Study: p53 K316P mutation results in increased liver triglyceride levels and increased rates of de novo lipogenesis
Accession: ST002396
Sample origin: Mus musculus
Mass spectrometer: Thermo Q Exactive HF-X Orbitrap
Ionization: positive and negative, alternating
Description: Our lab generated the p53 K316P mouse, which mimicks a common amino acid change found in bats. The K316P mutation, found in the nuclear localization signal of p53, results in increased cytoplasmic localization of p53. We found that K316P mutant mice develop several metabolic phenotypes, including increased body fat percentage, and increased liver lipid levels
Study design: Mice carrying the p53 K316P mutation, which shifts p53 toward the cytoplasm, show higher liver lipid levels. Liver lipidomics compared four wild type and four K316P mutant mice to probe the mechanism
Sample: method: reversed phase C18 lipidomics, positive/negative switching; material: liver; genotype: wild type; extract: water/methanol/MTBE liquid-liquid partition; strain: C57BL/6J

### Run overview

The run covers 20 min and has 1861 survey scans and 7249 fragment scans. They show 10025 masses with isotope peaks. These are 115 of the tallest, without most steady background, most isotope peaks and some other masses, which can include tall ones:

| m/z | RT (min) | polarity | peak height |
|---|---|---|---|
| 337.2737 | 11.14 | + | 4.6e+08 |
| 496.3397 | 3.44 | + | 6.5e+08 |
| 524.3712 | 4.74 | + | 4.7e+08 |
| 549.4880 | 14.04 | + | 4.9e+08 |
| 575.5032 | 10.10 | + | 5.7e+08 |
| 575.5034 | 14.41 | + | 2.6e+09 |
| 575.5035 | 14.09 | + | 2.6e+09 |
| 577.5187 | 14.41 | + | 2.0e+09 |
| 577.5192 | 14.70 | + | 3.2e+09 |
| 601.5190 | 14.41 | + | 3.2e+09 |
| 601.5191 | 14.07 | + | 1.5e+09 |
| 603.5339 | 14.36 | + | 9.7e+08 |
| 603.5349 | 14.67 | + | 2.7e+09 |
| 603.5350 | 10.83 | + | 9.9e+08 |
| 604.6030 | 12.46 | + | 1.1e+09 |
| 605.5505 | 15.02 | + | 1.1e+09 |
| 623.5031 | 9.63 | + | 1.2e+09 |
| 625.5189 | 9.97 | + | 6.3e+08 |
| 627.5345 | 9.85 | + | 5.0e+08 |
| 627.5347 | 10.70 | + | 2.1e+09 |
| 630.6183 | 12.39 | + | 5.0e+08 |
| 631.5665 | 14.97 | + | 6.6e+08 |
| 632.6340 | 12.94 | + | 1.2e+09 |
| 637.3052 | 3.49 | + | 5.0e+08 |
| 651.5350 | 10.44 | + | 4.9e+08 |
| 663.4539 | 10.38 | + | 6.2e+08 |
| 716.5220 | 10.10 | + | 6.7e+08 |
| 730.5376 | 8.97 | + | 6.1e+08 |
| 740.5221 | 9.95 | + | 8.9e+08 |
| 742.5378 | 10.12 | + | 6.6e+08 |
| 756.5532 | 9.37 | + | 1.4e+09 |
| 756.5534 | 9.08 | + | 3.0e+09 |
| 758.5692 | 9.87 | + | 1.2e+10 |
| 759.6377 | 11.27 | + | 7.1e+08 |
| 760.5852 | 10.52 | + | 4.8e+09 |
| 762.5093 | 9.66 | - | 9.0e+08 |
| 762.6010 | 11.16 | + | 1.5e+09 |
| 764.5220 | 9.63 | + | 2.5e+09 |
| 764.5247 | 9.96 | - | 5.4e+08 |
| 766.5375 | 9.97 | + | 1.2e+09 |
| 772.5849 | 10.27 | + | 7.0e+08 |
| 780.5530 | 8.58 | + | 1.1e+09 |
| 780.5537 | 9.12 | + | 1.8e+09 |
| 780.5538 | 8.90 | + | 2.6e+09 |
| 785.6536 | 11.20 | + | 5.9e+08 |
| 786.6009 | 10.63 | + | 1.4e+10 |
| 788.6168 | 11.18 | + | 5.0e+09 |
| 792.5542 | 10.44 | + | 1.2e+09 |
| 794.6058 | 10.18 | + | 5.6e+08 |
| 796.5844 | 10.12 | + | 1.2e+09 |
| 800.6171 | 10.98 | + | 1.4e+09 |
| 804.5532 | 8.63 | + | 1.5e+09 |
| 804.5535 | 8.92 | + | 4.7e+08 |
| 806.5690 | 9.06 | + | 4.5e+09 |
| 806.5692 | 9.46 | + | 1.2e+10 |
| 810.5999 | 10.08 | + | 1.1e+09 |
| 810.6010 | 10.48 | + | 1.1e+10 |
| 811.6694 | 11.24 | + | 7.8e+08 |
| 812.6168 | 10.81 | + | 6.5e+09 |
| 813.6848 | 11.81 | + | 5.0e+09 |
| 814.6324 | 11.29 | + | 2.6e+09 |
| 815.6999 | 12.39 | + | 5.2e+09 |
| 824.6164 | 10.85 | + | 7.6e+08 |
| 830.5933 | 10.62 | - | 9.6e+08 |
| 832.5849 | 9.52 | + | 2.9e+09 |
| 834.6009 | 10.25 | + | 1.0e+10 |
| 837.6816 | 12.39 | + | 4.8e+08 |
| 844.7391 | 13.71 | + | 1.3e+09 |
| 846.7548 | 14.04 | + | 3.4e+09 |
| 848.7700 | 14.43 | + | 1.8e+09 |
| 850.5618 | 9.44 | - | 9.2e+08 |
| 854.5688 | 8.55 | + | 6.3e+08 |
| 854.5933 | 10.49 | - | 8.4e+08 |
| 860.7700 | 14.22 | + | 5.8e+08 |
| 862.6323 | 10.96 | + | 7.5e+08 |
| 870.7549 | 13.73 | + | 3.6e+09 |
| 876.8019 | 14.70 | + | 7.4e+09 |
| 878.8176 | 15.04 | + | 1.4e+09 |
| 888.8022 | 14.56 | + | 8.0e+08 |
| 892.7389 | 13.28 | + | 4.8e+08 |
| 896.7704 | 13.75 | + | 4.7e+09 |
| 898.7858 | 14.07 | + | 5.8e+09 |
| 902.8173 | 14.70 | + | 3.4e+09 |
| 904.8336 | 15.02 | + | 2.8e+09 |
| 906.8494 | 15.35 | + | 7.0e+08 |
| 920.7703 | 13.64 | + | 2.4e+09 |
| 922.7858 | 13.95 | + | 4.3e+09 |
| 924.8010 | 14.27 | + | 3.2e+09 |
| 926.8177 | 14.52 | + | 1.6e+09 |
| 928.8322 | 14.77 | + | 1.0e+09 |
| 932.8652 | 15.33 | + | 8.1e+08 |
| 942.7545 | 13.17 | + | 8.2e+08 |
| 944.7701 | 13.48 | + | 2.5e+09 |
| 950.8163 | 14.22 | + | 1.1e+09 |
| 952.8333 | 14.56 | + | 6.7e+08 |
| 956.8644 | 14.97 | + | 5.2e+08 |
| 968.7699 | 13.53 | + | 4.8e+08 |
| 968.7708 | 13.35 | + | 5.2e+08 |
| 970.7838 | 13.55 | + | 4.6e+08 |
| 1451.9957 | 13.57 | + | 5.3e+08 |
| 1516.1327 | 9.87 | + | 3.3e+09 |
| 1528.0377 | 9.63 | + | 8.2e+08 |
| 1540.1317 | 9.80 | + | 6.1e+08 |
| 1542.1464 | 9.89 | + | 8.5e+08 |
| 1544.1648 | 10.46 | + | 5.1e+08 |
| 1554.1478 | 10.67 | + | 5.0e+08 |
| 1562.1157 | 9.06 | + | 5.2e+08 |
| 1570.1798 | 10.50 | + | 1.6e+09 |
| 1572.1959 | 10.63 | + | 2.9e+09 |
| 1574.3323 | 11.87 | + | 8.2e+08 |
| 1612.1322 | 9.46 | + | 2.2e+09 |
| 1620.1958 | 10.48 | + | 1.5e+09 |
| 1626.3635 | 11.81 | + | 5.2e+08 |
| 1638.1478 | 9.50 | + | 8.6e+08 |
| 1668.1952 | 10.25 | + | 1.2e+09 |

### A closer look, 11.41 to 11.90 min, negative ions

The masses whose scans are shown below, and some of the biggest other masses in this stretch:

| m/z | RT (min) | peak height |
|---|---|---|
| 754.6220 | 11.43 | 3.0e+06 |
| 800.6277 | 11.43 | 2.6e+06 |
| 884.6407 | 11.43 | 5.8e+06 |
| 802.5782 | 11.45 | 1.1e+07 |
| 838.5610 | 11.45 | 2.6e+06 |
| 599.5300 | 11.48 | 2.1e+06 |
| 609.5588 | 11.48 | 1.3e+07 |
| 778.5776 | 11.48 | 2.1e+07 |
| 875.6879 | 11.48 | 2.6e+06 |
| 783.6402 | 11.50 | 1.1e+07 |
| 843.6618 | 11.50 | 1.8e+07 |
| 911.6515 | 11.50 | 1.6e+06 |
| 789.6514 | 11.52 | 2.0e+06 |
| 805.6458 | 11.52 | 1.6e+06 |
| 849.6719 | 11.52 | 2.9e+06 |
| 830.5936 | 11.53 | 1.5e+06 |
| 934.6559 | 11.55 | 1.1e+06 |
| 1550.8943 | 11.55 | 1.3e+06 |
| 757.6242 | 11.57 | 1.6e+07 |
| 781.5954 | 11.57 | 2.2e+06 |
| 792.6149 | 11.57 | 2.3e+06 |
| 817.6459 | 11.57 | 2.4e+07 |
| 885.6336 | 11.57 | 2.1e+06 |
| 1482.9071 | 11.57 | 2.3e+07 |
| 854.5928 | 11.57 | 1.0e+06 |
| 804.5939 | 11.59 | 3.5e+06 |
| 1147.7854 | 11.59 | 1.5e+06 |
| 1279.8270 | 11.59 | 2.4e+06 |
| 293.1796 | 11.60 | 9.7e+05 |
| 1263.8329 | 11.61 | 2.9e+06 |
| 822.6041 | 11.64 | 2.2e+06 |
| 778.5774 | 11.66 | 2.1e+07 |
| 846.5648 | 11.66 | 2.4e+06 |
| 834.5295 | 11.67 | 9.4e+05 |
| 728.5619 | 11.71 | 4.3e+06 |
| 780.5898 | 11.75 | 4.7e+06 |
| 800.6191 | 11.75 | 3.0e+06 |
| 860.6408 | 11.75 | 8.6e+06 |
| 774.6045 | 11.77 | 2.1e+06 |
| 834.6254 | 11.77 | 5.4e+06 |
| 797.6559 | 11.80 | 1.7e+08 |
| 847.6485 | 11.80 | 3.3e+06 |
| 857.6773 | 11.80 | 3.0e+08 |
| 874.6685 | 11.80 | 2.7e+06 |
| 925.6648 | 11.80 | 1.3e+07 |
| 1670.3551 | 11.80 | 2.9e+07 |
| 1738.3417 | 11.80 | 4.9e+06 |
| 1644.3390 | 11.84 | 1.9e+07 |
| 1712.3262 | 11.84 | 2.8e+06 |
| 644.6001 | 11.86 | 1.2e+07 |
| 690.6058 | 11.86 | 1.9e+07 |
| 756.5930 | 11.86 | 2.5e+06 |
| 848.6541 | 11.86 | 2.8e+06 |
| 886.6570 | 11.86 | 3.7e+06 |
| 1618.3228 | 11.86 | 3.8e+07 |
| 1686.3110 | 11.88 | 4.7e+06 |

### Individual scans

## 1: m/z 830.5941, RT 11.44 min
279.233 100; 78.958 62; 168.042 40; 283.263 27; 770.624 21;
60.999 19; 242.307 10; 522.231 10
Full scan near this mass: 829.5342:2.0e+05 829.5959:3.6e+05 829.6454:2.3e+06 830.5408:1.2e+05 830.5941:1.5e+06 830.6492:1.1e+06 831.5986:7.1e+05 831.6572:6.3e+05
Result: Composition C45H85NO10P-; not identified further. A better scan would help confirm this.

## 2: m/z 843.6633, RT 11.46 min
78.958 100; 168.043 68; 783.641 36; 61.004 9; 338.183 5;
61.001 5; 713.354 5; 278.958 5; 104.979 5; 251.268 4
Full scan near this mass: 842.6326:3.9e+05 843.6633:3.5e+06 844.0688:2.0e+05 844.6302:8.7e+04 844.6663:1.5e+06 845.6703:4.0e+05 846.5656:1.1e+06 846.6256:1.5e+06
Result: sphingomyelin; SM 41:2;O2; C46H91N2O6P; [M+HCOO]-. Sum composition; the individual chains are not resolved.
Peak formulas, by exact mass: 168.043: C8H8O4-•; 783.641: C45H88N2O6P-

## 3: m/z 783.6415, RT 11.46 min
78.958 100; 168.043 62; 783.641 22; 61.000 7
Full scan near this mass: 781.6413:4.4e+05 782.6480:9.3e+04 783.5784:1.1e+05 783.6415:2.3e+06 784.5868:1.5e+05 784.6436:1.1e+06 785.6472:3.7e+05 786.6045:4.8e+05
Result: Comes out with scan 2, which has this ion among its fragments, so it may be a piece formed before the scan. Without that clue: Best ion formula, uncertain: C45H88N2O6P-.

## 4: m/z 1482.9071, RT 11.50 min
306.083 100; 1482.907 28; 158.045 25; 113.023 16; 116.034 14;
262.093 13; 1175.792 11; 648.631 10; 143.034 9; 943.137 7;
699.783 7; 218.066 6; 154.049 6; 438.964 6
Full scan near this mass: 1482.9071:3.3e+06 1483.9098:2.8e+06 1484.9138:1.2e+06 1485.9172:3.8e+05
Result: [M-H]- of C73H133N3O27; a weak lead is CCCCCCCCCCCCCC=CC(O)C(COC1OC(CO)C(OC2OC(CO)C(OC3OC(CO)C(O)C(O)C3NC(C)=O)C(OC3(C(=O)O)CC(O)C(NC(=O)CO)C(C(O)C(O)CO)O3)C2O)C(O)C1O)NC(=O)CCCCCCCCCCCCCCCCCCCCCCC or something close to it.
Peak formulas, by exact mass: 113.023: C3H3N3O2-•; 306.083: C11H16NO9-; 438.964: C12H7O18-; 1175.792: C59H115O22-; 1482.907: C73H132N3O27- (precursor)
Candidates for C73H133N3O27 [M-H]-, with the chance of each: CCCCCCCCCCCCCC=CC(O)C(COC1OC(CO)C(OC2OC(CO)C(OC3OC(CO)C(O)C(O)C3NC(C)=O)C(OC3(C(=O)O)CC(O)C(NC(=O)CO)C(C(O)C(O)CO)O3)C2O)C(O)C1O)NC(=O)CCCCCCCCCCCCCCCCCCCCCCC: 0.18; none of these: 0.82

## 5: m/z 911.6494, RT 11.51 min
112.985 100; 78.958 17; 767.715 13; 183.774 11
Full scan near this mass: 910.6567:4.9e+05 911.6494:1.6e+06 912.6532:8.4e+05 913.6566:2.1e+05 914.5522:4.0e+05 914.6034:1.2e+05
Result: Elutes with scan 2, and the two masses fit one molecule, C46H91N2O6P, as [M+HCOO]- there and [M+HCOO+HCOONa]- here. So this ion is probably C48H93N2NaO10P-.

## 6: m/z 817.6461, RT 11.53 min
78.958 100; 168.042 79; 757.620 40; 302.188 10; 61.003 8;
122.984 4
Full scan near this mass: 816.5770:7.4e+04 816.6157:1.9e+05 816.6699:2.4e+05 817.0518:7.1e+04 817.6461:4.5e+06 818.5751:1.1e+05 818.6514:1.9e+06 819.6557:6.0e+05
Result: SM 39:1;O2, C44H89N2O6P, [M+HCOO]-; sphingomyelin by its class-specific fragments.
Peak formulas, by exact mass: 168.042: C8H8O4-•

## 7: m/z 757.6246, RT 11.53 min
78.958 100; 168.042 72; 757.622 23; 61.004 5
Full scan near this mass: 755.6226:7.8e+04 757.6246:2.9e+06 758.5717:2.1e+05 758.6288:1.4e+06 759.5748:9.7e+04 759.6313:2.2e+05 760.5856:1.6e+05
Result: Best ion formula, uncertain: C43H86N2O6P-. This ion alone may not settle the call.

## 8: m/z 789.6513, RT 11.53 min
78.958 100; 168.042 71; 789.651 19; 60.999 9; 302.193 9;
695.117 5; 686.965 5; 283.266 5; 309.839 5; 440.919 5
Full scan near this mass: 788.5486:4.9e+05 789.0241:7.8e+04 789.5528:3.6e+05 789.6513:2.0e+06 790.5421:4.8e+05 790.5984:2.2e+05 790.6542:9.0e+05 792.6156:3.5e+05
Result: Best ion formula, uncertain: C44H90N2O7P-. This ion alone may not settle the call.

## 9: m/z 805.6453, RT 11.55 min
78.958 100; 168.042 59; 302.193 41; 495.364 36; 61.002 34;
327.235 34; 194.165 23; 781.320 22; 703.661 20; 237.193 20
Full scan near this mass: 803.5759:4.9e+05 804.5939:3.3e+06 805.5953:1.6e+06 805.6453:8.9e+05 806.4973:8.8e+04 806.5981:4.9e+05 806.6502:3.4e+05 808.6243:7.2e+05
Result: Best ion formula, uncertain: C44H90N2O8P-. The spectrum may be mixed.

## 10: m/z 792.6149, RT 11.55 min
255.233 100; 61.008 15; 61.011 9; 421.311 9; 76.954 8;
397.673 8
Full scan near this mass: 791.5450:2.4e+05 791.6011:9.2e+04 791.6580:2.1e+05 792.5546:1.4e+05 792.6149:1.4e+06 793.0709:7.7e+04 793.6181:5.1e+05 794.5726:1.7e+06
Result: Likely the lipid PC O-33:0 (C41H84NO7P, [M+CH3COO]-). A better scan would help confirm this.
Peak formulas, by exact mass: 255.233: C16H31O2-

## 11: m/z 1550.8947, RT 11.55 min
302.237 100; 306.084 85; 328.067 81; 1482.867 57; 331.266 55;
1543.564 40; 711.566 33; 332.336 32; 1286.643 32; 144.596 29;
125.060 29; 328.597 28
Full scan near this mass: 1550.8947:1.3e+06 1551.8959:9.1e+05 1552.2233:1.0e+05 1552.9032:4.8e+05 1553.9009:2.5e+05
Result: Appears at about the same time as scan 4, and the two masses fit one molecule, C73H133N3O27, as [M-H]- there and [M-H+HCOONa]- here. So this ion is probably C74H133N3NaO29-.
Peak formulas, by exact mass: 302.237: C19H30N2O-•; 306.084: C11H16NO9-; 328.067: C11H15NNaO9-; 331.266: C22H35O2-

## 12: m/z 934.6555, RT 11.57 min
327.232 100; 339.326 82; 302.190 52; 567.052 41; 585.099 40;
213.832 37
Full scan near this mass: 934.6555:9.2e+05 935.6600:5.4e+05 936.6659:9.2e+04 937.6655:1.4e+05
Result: Likely the lipid PC 44:6 (C52H92NO8P, [M+HCOO]-).

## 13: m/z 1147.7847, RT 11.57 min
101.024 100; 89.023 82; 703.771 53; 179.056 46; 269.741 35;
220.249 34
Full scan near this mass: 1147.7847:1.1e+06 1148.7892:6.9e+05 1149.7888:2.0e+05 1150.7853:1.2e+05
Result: Best ion formula, uncertain: C60H111N2O18-.

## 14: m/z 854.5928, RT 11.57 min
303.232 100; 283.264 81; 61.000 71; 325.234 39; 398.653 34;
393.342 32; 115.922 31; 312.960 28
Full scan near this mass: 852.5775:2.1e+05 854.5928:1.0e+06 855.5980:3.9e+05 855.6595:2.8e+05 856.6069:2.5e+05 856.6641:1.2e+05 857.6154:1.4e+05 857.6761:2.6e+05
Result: Best ion formula, uncertain: C47H85NO10P-. A better scan would help confirm this.

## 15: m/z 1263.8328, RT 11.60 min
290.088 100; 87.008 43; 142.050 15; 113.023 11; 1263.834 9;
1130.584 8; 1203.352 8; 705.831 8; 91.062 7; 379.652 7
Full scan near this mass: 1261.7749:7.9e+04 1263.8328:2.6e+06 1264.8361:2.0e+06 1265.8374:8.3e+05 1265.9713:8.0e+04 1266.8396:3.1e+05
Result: Likely formula C65H120N2O21 ([M-H]-, ion C65H119N2O21-). A better scan would help confirm this.
Peak formulas, by exact mass: 290.088: C11H16NO8-; 1263.834: C65H119N2O21- (precursor)
Candidates for C65H120N2O21 [M-H]-, with the chance of each: GM3 d18:1/24:0, CCCCCCCCCCCCCC=CC(O)C(COC1OC(CO)C(OC2OC(CO)C(O)C(OC3(C(=O)O)CC(O)C(NC(C)=O)C(C(O)C(O)CO)O3)C2O)C(O)C1O)NC(=O)CCCCCCCCCCCCCCCCCCCCCCC: 0.28; GM3 d20:1/22:0, CCCCCCCCCCCCCCCC=CC(O)C(COC1OC(CO)C(OC2OC(CO)C(O)C(OC3(C(=O)O)CC(O)C(NC(C)=O)C(C(O)C(O)CO)O3)C2O)C(O)C1O)NC(=O)CCCCCCCCCCCCCCCCCCCCC: 0.14; GM3 d18:0/24:1, CCCCCCCCC=CCCCCCCCCCCCCCC(=O)NC(COC1OC(CO)C(OC2OC(CO)C(O)C(OC3(C(=O)O)CC(O)C(NC(C)=O)C(C(O)C(O)CO)O3)C2O)C(O)C1O)C(O)CCCCCCCCCCCCCCC: 0.05; GM3 d20:0/22:1, CCCCCCCCC=CCCCCCCCCCCCC(=O)NC(COC1OC(CO)C(OC2OC(CO)C(O)C(OC3(C(=O)O)CC(O)C(NC(C)=O)C(C(O)C(O)CO)O3)C2O)C(O)C1O)C(O)CCCCCCCCCCCCCCCCC: 0.03; none of these: 0.50

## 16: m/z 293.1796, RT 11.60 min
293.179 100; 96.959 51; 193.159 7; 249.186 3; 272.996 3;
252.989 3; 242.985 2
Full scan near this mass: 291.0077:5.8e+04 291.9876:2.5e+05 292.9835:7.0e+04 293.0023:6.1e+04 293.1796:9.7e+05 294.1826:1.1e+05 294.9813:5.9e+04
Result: Likely formula C14H30O4S ([M-H]-, ion C14H29O4S-).

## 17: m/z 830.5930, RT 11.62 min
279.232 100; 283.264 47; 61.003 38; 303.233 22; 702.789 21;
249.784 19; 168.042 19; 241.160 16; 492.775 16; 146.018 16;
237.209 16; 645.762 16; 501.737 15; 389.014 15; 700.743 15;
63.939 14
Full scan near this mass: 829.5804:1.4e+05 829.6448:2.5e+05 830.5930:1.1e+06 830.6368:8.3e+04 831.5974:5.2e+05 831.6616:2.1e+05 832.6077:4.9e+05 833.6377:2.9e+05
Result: Best ion formula, uncertain: C45H85NO10P-.

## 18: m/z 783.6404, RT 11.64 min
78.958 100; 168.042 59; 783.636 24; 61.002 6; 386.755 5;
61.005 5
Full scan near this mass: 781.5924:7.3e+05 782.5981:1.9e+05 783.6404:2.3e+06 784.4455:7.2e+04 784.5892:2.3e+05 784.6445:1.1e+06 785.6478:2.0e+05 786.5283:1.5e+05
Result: Comes out with scan 2, whose fragments include this mass, so it may be a piece broken off in the ion source. Going by this scan only: Best ion formula, uncertain: C45H88N2O6P-.

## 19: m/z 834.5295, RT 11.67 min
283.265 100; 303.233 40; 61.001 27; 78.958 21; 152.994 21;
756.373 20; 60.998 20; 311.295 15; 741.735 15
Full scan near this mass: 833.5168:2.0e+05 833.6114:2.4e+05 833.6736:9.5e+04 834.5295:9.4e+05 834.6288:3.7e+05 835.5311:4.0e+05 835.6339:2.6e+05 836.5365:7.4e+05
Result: Lipid PS 40:6 (C46H78NO10P, [M-H]-); chains and positions are not fixed.
Peak formulas, by exact mass: 283.265: C18H35O2-; 303.233: C20H31O2-

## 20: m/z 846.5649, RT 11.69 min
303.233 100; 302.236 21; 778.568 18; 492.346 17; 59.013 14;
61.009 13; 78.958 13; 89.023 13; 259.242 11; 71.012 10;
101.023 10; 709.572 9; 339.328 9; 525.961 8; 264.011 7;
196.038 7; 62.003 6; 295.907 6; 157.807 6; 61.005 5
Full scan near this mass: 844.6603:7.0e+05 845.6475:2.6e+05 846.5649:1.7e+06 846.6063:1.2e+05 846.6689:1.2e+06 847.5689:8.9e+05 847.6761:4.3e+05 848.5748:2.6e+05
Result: Likely the lipid PE O-40:5 (C45H82NO7P, [M-H+HCOONa]-). This ion alone may not settle the call.
Peak formulas, by exact mass: 62.003: C4N-; 71.012: CH4NaO2-; 101.023: C2H6NaO3-; 303.233: C20H31O2-; 339.328: C22H43O2-; 709.572: C44H79NaO3P-

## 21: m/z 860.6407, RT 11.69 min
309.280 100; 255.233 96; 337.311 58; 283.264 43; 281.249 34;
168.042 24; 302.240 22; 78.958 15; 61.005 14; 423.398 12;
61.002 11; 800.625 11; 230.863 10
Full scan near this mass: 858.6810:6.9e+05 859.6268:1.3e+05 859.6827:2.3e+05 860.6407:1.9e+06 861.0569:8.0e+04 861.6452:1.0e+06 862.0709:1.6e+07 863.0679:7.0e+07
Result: Lipid: PC 38:1 (C46H90NO8P, [M+HCOO]-). Sum composition; the individual chains are not resolved.
Peak formulas, by exact mass: 168.042: C8H8O4-•; 281.249: C18H33O2-; 309.280: C20H37O2-

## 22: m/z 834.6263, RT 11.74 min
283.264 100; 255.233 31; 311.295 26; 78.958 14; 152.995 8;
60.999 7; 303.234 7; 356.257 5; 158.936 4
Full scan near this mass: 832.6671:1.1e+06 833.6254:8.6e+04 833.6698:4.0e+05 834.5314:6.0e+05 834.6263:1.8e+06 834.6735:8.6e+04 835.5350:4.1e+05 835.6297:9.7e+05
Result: Likely the lipid PC 36:0 (C44H88NO8P, [M+HCOO]-).
Peak formulas, by exact mass: 255.233: C16H31O2-; 283.264: C18H35O2-; 303.234: C20H31O2-; 311.295: C20H39O2-; 356.257: C16H39NO5P-

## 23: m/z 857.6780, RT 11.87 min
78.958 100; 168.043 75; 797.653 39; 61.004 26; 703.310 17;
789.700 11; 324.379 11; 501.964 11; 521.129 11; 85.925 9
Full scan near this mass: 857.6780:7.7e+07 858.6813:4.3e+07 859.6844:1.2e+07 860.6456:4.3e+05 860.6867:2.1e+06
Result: Level 3: SM 42:2;O2 | C47H93N2O6P | [M+HCOO]-.
Peak formulas, by exact mass: 168.043: C4H11NO4P-

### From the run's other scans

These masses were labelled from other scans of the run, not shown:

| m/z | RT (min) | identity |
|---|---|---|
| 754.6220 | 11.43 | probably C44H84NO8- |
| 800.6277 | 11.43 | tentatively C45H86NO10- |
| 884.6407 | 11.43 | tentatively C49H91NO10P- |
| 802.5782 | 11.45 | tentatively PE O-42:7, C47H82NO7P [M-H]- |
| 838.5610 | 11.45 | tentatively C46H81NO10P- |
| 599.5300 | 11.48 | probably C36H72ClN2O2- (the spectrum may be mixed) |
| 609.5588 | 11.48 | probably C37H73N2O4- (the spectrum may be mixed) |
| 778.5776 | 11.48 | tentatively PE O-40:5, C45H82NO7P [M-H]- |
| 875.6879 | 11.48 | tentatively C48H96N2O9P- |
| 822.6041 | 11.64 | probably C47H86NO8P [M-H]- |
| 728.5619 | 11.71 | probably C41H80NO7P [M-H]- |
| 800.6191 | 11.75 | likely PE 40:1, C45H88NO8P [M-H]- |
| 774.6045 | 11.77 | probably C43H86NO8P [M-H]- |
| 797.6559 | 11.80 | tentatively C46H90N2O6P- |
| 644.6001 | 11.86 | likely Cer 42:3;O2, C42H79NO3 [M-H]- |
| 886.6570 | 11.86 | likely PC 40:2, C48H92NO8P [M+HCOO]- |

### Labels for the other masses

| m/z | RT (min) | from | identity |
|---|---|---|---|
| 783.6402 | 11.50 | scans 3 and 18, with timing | C45H88N2O6P-, probably an in-source fragment of the molecule that gives 843.6618 (SM 41:2;O2) |
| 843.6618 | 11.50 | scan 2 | SM 41:2;O2, C46H91N2O6P [M+HCOO]- |
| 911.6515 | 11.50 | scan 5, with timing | probably [M+HCOO+HCOONa]- of the molecule that gives 843.6618 (SM 41:2;O2) |
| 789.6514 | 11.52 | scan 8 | tentatively C44H90N2O7P- |
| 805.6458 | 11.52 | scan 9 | tentatively C44H90N2O8P- (the spectrum may be mixed) |
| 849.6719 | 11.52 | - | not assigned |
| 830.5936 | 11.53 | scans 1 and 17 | probably C45H85NO10P- |
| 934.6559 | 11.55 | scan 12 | likely PC 44:6, C52H92NO8P [M+HCOO]- |
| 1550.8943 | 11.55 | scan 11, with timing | probably [M-H+HCOONa]- of the molecule that gives 1482.9071 (C73H133N3O27) |
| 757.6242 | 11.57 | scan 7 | tentatively C43H86N2O6P- |
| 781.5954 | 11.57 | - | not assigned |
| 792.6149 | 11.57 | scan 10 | likely PC O-33:0, C41H84NO7P [M+CH3COO]- |
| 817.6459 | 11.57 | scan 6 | SM 39:1;O2, C44H89N2O6P [M+HCOO]- |
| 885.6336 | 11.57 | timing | probably [M+HCOO+HCOONa]- of the molecule that gives 817.6459 (SM 39:1;O2) |
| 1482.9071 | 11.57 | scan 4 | tentatively CCCCCCCCCCCCCC=CC(O)C(COC1OC(CO)C(OC2OC(CO)C(OC3OC(CO)C(O)C(O)C3NC(C)=O)C(OC3(C(=O)O)CC(O)C(NC(=O)CO)C(C(O)C(O)CO)O3)C2O)C(O)C1O)NC(=O)CCCCCCCCCCCCCCCCCCCCCCC or an isomer, C73H133N3O27 [M-H]- |
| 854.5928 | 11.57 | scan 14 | tentatively C47H85NO10P- |
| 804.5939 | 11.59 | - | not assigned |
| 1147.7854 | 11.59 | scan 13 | tentatively C60H111N2O18- |
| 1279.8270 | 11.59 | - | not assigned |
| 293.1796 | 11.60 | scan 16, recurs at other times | probably C14H30O4S [M-H]- (perhaps background, or a peak's tail) |
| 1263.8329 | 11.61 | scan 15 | probably C65H120N2O21 [M-H]- |
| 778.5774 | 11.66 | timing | probably [M-H]- of the molecule that gives 846.5648 (likely PE O-40:5) |
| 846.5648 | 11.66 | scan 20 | likely PE O-40:5, C45H82NO7P [M-H+HCOONa]- |
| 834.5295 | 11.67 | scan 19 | PS 40:6, C46H78NO10P [M-H]- |
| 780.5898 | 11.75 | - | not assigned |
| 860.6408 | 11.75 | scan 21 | PC 38:1, C46H90NO8P [M+HCOO]- |
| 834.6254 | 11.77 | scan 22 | likely PC 36:0, C44H88NO8P [M+HCOO]- |
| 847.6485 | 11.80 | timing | probably [M+Cl]- of the molecule that gives 857.6773 (SM 42:2;O2) |
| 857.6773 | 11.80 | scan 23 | SM 42:2;O2, C47H93N2O6P [M+HCOO]- |
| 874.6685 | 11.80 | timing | probably [M+NO3]- of the molecule that gives 857.6773 (SM 42:2;O2) |
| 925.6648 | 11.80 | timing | probably [M+HCOO+HCOONa]- of the molecule that gives 857.6773 (SM 42:2;O2) |
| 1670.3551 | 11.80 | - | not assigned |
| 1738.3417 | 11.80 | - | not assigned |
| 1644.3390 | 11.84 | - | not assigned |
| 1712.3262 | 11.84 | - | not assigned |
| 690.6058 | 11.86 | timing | probably [M+HCOO]- of the molecule that gives 644.6001 (likely Cer 42:3;O2) |
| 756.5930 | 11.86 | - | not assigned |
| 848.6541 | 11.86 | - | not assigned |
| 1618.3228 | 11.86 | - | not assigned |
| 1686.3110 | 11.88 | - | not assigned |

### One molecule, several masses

- At 11.50 min, 3 masses probably come from one molecule, SM 41:2;O2 (C46H91N2O6P): 843.6618 [M+HCOO]-, 911.6515 [M+HCOO+HCOONa]- and 783.6402 fragment.
- At 11.57 min, 2 masses probably come from one molecule, SM 39:1;O2 (C44H89N2O6P): 817.6459 [M+HCOO]- and 885.6336 [M+HCOO+HCOONa]-.
- At 11.57 min, 2 masses probably come from one molecule, tentatively CCCCCCCCCCCCCC=CC(O)C(COC1OC(CO)C(OC2OC(CO)C(OC3OC(CO)C(O)C(O)C3NC(C)=O)C(OC3(C(=O)O)CC(O)C(NC(=O)CO)C(C(O)C(O)CO)O3)C2O)C(O)C1O)NC(=O)CCCCCCCCCCCCCCCCCCCCCCC or an isomer (C73H133N3O27): 1482.9071 [M-H]- and 1550.8943 [M-H+HCOONa]-.
- At 11.66 min, 2 masses probably come from one molecule, likely PE O-40:5 (C45H82NO7P): 846.5648 [M-H+HCOONa]- and 778.5774 [M-H]-.
- At 11.80 min, 4 masses probably come from one molecule, SM 42:2;O2 (C47H93N2O6P): 857.6773 [M+HCOO]-, 847.6485 [M+Cl]-, 874.6685 [M+NO3]- and 925.6648 [M+HCOO+HCOONa]-.
- At 11.86 min, 2 masses probably come from one molecule, likely Cer 42:3;O2 (C42H79NO3): 644.6001 [M-H]- and 690.6058 [M+HCOO]-.